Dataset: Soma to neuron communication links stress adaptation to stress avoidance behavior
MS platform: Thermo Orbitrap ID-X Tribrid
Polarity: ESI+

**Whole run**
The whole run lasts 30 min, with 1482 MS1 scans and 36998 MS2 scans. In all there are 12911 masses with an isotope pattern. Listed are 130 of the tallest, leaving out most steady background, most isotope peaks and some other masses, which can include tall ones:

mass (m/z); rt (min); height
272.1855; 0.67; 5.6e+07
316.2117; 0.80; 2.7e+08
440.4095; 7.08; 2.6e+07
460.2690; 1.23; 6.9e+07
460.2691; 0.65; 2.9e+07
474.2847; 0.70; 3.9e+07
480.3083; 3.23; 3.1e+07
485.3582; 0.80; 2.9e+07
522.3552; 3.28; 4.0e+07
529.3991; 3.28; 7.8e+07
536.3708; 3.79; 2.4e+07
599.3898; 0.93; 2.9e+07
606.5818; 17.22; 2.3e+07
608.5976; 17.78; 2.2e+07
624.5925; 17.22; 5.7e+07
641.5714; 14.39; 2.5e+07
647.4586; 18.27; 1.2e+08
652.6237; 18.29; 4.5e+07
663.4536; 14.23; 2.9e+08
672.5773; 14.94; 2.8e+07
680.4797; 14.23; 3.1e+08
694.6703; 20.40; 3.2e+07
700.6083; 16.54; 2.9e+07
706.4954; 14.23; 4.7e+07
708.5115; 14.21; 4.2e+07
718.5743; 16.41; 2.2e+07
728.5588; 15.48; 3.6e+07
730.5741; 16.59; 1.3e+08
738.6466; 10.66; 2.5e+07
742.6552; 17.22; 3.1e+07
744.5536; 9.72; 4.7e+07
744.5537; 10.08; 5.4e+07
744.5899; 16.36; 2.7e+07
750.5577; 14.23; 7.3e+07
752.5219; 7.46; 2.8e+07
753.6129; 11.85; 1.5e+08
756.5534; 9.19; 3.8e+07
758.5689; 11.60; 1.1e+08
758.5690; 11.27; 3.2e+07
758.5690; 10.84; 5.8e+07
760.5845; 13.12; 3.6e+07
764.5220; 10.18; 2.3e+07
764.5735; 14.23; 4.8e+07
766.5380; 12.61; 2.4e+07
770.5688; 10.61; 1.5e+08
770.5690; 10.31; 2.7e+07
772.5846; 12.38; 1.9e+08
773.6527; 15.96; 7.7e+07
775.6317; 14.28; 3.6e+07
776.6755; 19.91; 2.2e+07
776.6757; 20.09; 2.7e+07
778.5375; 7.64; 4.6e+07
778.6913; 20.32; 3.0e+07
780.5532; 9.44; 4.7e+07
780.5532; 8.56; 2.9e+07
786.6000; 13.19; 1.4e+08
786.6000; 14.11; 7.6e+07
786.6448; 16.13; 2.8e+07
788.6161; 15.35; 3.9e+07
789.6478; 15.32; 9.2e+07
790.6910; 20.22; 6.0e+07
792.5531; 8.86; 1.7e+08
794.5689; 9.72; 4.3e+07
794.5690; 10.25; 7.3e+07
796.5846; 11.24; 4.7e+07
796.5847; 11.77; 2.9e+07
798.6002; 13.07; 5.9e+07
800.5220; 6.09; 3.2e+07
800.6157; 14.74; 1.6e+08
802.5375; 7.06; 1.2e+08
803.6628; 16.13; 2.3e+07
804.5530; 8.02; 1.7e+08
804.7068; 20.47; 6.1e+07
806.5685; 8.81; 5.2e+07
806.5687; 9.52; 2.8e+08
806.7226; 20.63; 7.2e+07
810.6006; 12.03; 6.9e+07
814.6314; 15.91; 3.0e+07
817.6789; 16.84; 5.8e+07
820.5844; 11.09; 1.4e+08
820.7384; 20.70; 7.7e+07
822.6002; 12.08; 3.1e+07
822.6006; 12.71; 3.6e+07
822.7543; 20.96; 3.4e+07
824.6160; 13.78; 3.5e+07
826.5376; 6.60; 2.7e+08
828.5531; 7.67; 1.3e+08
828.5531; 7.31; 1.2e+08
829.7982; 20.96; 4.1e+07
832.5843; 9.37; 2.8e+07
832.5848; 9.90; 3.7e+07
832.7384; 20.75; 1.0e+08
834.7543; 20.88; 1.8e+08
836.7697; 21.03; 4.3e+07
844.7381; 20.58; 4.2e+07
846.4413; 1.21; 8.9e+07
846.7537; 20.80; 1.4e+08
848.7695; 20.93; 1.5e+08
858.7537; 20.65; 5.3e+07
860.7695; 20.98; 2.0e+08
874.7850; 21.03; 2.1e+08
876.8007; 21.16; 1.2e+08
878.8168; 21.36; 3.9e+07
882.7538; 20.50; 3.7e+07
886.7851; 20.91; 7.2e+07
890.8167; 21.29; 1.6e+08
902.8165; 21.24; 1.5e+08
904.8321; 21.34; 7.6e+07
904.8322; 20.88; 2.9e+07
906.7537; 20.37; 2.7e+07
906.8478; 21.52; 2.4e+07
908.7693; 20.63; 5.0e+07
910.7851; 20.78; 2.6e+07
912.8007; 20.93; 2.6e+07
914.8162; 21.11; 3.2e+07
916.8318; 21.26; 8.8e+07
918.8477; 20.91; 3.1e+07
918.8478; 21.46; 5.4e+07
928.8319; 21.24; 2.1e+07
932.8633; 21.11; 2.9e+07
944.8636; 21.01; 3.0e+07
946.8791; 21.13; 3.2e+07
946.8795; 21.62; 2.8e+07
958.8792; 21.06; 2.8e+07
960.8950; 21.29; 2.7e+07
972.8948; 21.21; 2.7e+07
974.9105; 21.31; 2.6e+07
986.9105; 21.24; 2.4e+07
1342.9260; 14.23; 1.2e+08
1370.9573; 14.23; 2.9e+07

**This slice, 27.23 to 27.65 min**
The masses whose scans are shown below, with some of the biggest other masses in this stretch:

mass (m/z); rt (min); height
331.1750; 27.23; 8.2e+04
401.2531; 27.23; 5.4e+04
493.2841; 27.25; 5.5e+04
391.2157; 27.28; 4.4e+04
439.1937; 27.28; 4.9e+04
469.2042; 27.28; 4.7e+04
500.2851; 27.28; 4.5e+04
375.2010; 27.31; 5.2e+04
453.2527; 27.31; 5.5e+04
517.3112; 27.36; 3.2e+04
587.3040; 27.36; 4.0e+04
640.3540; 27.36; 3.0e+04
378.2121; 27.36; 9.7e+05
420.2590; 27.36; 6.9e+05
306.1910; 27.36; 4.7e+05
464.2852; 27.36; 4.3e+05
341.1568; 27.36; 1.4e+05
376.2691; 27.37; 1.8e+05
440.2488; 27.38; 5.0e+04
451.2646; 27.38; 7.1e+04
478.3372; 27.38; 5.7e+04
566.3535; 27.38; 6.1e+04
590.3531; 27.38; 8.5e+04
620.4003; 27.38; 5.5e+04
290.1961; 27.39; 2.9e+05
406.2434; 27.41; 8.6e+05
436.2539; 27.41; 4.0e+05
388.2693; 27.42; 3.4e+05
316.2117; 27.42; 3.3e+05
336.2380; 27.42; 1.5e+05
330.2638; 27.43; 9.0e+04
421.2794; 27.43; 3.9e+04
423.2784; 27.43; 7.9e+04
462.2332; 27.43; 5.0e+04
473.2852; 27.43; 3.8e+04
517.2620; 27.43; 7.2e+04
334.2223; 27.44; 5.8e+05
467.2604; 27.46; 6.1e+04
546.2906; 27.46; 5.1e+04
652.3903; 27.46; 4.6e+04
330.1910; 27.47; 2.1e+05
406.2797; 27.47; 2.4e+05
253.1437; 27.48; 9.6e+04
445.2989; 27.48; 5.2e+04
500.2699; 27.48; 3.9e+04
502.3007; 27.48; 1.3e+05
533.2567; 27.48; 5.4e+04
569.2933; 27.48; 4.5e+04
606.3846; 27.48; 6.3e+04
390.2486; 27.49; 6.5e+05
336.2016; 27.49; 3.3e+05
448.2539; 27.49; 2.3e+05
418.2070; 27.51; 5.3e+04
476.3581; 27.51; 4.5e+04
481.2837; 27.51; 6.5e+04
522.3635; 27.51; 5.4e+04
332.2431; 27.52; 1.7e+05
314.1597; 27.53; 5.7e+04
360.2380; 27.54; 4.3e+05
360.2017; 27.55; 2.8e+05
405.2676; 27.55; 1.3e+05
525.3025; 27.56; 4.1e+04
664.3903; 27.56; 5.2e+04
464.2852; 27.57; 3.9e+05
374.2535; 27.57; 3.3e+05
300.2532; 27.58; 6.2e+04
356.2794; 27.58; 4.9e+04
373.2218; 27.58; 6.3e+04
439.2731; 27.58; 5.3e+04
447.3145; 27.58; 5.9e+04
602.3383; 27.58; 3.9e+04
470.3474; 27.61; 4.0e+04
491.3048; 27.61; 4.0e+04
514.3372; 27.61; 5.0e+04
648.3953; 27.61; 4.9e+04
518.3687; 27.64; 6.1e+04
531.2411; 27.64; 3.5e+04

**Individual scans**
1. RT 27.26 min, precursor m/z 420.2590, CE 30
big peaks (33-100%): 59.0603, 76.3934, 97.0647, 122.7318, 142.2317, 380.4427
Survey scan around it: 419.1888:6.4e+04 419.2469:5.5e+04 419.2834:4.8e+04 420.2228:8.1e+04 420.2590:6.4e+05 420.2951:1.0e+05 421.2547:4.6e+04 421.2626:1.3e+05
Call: Tentative composition C20H38NO8+. This scan alone may not settle the call. Some main peaks are unassigned, so the spectrum may be mixed.

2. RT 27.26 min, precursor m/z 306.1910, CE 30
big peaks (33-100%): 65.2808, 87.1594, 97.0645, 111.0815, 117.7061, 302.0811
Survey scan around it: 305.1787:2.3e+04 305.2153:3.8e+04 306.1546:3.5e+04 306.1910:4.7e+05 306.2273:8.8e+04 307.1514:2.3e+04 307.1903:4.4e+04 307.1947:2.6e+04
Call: Ion formula C14H28NO6+; adduct and structure open. This scan alone may not settle the call. Some main peaks are unassigned, so the spectrum may be mixed.

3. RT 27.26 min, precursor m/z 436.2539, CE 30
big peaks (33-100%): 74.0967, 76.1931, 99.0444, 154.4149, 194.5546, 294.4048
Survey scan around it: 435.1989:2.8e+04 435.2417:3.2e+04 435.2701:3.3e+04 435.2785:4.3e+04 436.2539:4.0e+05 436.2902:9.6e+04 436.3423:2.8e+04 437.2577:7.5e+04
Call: Tentative composition C20H38NO9+. This scan alone may not settle the call. Some main peaks are unassigned, so the spectrum may be mixed.

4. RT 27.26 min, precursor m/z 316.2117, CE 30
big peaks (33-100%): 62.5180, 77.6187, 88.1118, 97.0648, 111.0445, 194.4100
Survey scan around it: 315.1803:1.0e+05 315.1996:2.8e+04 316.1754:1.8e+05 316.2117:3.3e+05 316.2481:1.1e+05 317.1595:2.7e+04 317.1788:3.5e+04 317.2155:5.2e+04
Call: Ion formula C16H30NO5+; adduct and structure open. The spectrum may be mixed.
Peak formulas, by exact mass: 111.0445 C6H7O2+ | 97.0648 C6H9O+ | 88.1118 C5H14N+

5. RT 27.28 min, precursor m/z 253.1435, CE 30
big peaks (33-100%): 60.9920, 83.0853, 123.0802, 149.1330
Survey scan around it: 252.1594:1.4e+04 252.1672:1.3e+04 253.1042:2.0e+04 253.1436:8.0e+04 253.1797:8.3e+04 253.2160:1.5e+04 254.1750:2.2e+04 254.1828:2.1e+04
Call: Tentative composition C14H21O4+. The spectrum may be mixed.
Peak formulas, by exact mass: 149.1330 C11H17+ | 123.0802 C8H11O+ | 83.0853 C6H11+ | 60.9920 CHO3+

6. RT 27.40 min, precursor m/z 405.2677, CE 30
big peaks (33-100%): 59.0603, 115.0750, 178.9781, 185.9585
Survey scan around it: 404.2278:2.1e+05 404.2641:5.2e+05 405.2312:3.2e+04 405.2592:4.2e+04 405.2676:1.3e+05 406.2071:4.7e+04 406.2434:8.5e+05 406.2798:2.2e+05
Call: Tentative composition C20H38NO7+. The selected precursor is its M+1 isotope peak. The spectrum may be mixed.

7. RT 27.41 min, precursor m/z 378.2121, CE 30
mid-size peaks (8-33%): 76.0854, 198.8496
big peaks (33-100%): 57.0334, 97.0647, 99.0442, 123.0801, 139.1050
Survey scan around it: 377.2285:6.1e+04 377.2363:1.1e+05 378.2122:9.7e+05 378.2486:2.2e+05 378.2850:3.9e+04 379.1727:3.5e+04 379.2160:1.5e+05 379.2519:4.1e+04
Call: C17H32NO8+; most likely C17H28O8 as [M+NH4]+. No structure assigned. This scan alone may not settle the call.
Peak formulas, by exact mass: 123.0801 C8H11O+ | 99.0442 C5H7O2+ | 97.0647 C6H9O+ | 57.0334 C3H5O+
Candidates for C17H28O8 [M+NH4]+, with the chance of each: C(OCC(COCC1CO1)(COCC1CO1)COCC1CO1)C1CO1 0.34 | CCC(=O)OCC(COC(=O)CC)(COC(=O)CC)COC(=O)CC 0.05 | something else 0.61

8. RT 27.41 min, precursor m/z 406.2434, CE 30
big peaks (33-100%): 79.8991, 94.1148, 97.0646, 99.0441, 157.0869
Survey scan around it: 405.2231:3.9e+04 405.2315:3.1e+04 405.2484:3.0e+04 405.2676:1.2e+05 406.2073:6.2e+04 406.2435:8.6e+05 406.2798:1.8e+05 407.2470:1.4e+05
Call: Tentative composition C19H36NO8+.

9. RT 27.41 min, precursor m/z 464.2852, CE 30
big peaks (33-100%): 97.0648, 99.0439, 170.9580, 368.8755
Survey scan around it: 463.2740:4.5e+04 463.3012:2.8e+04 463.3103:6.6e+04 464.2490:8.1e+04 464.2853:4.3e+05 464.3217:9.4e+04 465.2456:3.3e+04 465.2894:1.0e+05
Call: C22H42NO9+; most likely C22H38O9 as [M+NH4]+. No structure assigned. This scan alone may not settle the call.
Peak formulas, by exact mass: 99.0439 C5H7O2+ | 97.0648 C6H9O+

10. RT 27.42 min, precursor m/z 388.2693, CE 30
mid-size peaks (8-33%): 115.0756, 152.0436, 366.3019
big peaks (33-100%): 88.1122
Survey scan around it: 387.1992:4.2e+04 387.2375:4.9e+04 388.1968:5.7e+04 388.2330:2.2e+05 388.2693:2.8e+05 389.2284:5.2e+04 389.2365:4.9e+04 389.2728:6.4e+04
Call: Tentative composition C20H38NO6+. This scan alone may not settle the call. The spectrum may be mixed.
Peak formulas, by exact mass: 115.0756 C6H11O2+ | 88.1122 C5H14N+

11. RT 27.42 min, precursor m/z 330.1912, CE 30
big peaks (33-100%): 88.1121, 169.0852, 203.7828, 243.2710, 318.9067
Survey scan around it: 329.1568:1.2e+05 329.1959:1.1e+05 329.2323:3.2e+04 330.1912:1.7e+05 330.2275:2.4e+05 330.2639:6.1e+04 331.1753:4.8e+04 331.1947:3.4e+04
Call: Ion formula C16H28NO6+; adduct and structure open. This scan alone may not settle the call. Some main peaks are unassigned, so the spectrum may be mixed. The spectrum may be mixed.

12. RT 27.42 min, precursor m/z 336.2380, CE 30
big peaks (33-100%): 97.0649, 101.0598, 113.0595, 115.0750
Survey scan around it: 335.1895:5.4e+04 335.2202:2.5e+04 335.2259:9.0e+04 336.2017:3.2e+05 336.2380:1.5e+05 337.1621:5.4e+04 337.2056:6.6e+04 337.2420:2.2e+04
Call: C16H34NO6+; most likely C16H30O6 as [M+NH4]+. No structure assigned. The spectrum may be mixed.
Peak formulas, by exact mass: 115.0750 C6H11O2+ | 113.0595 C6H9O2+ | 101.0598 C5H9O2+ | 97.0649 C6H9O+

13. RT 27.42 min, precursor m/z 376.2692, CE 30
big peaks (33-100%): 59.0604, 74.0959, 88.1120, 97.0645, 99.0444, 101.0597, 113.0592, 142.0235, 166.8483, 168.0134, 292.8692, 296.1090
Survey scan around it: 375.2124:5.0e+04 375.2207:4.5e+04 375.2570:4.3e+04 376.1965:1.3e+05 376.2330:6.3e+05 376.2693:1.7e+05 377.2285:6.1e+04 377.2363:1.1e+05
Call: Tentative composition C19H38NO6+. This scan alone may not settle the call. The spectrum may be mixed.
Peak formulas, by exact mass: 113.0592 C6H9O2+ | 101.0597 C5H9O2+ | 99.0444 C5H7O2+ | 97.0645 C6H9O+ | 88.1120 C5H14N+ | 74.0959 C4H12N+

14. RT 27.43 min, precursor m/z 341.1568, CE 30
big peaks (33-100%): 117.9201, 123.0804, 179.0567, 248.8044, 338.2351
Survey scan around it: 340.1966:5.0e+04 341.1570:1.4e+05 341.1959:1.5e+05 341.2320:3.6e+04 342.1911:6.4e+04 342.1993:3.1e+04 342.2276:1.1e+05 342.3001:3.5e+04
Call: Ion formula C15H26NaO7+; adduct and structure open. This ion alone may not settle the call. Some main peaks are unassigned, so the spectrum may be mixed. The spectrum may be mixed.

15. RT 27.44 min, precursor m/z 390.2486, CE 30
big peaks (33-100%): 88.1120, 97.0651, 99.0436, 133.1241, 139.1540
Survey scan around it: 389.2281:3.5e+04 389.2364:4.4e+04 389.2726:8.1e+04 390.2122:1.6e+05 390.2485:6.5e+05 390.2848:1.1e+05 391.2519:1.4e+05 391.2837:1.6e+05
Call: Tentative composition C19H36NO7+. This scan alone may not settle the call.
Peak formulas, by exact mass: 99.0436 C5H7O2+ | 97.0651 C6H9O+ | 88.1120 C5H14N+

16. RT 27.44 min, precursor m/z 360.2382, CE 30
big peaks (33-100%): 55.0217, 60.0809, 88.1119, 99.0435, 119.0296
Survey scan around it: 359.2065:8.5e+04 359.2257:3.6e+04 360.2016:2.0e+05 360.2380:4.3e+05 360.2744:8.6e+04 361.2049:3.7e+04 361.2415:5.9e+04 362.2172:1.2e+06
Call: Tentative composition C18H34NO6+. This scan alone may not settle the call.
Peak formulas, by exact mass: 99.0435 C5H7O2+ | 88.1119 C5H14N+ | 60.0809 C3H10N+

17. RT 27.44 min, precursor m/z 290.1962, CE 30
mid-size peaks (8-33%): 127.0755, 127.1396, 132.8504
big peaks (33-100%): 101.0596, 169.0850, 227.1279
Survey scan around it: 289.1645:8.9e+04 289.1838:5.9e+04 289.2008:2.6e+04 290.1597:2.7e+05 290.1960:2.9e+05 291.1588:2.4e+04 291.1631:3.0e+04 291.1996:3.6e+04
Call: C14H28NO5+; most likely C14H24O5 as [M+NH4]+. No structure assigned. Some main peaks are unassigned, so the spectrum may be mixed. The spectrum may be mixed.

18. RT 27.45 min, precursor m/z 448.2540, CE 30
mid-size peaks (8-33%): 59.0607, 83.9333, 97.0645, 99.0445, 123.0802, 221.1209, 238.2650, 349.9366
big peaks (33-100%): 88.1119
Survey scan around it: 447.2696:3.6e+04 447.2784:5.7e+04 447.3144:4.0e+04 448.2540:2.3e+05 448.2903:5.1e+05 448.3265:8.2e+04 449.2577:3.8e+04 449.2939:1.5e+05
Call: Small ions: 123.0802 C8H11O+, 97.0645 C6H9O+, 88.1119 C5H14N+, 59.0607 C2H7N2+. The spectrum may be mixed.

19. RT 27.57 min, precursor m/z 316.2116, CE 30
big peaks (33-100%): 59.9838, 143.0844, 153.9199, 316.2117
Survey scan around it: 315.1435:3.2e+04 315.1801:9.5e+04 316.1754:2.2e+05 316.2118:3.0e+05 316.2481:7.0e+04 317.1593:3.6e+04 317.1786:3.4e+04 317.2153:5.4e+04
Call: Ion formula C16H30NO5+; adduct and structure open. This scan alone may not settle the call. The spectrum may be mixed.
Peak formulas, by exact mass: 316.2117 precursor | 143.0844 C11H11+

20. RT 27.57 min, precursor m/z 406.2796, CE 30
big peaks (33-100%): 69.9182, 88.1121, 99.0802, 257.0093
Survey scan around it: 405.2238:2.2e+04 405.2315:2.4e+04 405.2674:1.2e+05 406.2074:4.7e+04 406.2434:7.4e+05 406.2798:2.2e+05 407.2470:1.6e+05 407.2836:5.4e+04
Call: Tentative composition C20H40NO7+. This scan alone may not settle the call. The spectrum may be mixed.
Peak formulas, by exact mass: 99.0802 C6H11O+ | 88.1121 C5H14N+

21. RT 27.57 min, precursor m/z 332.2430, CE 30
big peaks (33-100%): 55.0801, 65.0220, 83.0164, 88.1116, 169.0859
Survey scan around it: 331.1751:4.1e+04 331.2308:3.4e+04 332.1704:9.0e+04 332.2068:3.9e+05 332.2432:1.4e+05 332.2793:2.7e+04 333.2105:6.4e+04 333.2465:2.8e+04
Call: Tentative composition C17H34NO5+. The spectrum may be mixed.

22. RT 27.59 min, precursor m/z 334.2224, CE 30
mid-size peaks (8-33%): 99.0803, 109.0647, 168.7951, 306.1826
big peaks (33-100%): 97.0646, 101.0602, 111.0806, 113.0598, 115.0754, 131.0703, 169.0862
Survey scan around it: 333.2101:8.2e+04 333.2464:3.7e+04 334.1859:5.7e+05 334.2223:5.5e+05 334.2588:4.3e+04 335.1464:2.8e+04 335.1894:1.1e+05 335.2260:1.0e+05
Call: C16H32NO6+; most likely C16H28O6 as [M+NH4]+. No structure assigned. The spectrum may be mixed.
Peak formulas, by exact mass: 169.0862 C9H13O3+ | 131.0703 C6H11O3+ | 115.0754 C6H11O2+ | 113.0598 C6H9O2+ | 111.0806 C7H11O+ | 109.0647 C7H9O+ | 101.0602 C5H9O2+ | 99.0803 C6H11O+ | 97.0646 C6H9O+

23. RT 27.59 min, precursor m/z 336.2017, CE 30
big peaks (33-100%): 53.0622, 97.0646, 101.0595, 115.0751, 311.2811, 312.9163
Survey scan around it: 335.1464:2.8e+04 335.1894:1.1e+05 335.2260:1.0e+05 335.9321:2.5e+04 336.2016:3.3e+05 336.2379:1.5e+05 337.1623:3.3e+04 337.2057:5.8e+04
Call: C15H30NO7+; most likely C15H26O7 as [M+NH4]+. No structure assigned. This scan alone may not settle the call.
Peak formulas, by exact mass: 115.0751 C6H11O2+ | 101.0595 C5H9O2+ | 97.0646 C6H9O+

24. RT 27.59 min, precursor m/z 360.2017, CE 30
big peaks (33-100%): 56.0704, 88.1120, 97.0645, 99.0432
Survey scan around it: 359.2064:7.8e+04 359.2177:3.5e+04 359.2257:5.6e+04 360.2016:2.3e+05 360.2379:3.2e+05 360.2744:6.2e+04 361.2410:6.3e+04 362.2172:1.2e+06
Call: Tentative composition C17H30NO7+. This scan alone may not settle the call. The spectrum may be mixed.
Peak formulas, by exact mass: 99.0432 C5H7O2+ | 97.0645 C6H9O+ | 88.1120 C5H14N+

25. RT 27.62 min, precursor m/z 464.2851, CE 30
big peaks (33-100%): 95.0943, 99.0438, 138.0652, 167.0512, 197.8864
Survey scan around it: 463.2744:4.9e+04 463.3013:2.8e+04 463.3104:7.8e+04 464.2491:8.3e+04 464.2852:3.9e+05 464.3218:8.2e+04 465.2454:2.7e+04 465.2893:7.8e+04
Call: Tentative composition C22H42NO9+. This scan alone may not settle the call. Some main peaks are unassigned, so the spectrum may be mixed.

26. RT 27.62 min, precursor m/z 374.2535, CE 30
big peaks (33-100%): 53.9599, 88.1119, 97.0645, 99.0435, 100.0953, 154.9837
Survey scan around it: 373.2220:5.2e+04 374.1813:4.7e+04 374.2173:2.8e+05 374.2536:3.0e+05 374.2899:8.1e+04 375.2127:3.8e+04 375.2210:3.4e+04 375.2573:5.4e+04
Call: Tentative composition C19H36NO6+. This scan alone may not settle the call. The spectrum may be mixed.
Peak formulas, by exact mass: 99.0435 C5H7O2+ | 97.0645 C6H9O+ | 88.1119 C5H14N+

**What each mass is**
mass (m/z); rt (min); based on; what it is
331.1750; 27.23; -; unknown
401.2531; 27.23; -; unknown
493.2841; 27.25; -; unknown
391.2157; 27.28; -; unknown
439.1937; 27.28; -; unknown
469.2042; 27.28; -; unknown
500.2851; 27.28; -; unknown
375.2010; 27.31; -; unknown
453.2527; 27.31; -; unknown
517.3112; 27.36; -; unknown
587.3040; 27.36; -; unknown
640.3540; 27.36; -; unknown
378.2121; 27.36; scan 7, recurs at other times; probably C17H28O8 [M+NH4]+ (perhaps background, or a peak's tail)
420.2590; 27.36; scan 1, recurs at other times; tentatively C20H38NO8+ (the spectrum may be mixed) (perhaps background, or a peak's tail)
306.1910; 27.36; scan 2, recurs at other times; probably C14H28NO6+ (the spectrum may be mixed) (perhaps background, or a peak's tail)
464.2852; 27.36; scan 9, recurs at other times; probably C22H38O9 [M+NH4]+ (perhaps background, or a peak's tail)
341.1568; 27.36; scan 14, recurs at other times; probably C15H26NaO7+ (the spectrum may be mixed) (perhaps background, or a peak's tail)
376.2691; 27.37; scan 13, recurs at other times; tentatively C19H38NO6+ (the spectrum may be mixed) (perhaps background, or a peak's tail)
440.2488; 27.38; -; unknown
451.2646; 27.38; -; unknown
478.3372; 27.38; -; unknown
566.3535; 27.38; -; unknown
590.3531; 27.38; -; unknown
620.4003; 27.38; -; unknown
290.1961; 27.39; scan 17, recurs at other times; probably C14H24O5 [M+NH4]+ (the spectrum may be mixed) (perhaps background, or a peak's tail)
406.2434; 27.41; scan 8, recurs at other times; tentatively C19H36NO8+ (perhaps background, or a peak's tail)
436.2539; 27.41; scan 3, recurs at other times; tentatively C20H38NO9+ (the spectrum may be mixed) (perhaps background, or a peak's tail)
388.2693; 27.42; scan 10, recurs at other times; tentatively C20H38NO6+ (the spectrum may be mixed) (perhaps background, or a peak's tail)
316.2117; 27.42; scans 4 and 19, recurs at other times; C16H30NO5+ (the spectrum may be mixed) (perhaps background, or a peak's tail)
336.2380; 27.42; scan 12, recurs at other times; probably C16H30O6 [M+NH4]+ (the spectrum may be mixed) (perhaps background, or a peak's tail)
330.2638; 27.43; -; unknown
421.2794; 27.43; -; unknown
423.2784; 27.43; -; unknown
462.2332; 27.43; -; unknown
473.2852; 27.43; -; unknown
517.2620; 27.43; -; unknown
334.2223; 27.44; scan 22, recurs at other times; probably C16H28O6 [M+NH4]+ (the spectrum may be mixed) (perhaps background, or a peak's tail)
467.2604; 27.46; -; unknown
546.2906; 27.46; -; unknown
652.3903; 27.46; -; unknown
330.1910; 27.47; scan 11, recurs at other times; probably C16H28NO6+ (the spectrum may be mixed) (perhaps background, or a peak's tail)
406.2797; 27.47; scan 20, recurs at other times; tentatively C20H40NO7+ (the spectrum may be mixed) (perhaps background, or a peak's tail)
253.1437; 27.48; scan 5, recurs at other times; tentatively C14H21O4+ (the spectrum may be mixed) (perhaps background, or a peak's tail)
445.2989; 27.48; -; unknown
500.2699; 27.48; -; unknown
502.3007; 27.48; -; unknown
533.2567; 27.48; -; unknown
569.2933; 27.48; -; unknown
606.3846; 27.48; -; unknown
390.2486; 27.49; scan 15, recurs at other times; tentatively C19H36NO7+ (perhaps background, or a peak's tail)
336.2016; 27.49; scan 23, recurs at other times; probably C15H26O7 [M+NH4]+ (perhaps background, or a peak's tail)
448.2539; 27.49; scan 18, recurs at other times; unknown (perhaps background, or a peak's tail)
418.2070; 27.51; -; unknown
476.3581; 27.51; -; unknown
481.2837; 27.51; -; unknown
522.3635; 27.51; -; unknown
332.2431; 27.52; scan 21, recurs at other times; tentatively C17H34NO5+ (the spectrum may be mixed) (perhaps background, or a peak's tail)
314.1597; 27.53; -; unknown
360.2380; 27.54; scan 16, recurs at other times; tentatively C18H34NO6+ (perhaps background, or a peak's tail)
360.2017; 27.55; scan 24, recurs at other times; tentatively C17H30NO7+ (the spectrum may be mixed) (perhaps background, or a peak's tail)
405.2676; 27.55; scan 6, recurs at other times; perhaps an isotope peak of C20H38NO7+ (perhaps background, or a peak's tail)
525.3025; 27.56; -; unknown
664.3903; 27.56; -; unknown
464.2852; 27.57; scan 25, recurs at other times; tentatively C22H42NO9+ (the spectrum may be mixed) (perhaps background, or a peak's tail)
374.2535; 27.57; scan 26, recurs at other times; tentatively C19H36NO6+ (the spectrum may be mixed) (perhaps background, or a peak's tail)
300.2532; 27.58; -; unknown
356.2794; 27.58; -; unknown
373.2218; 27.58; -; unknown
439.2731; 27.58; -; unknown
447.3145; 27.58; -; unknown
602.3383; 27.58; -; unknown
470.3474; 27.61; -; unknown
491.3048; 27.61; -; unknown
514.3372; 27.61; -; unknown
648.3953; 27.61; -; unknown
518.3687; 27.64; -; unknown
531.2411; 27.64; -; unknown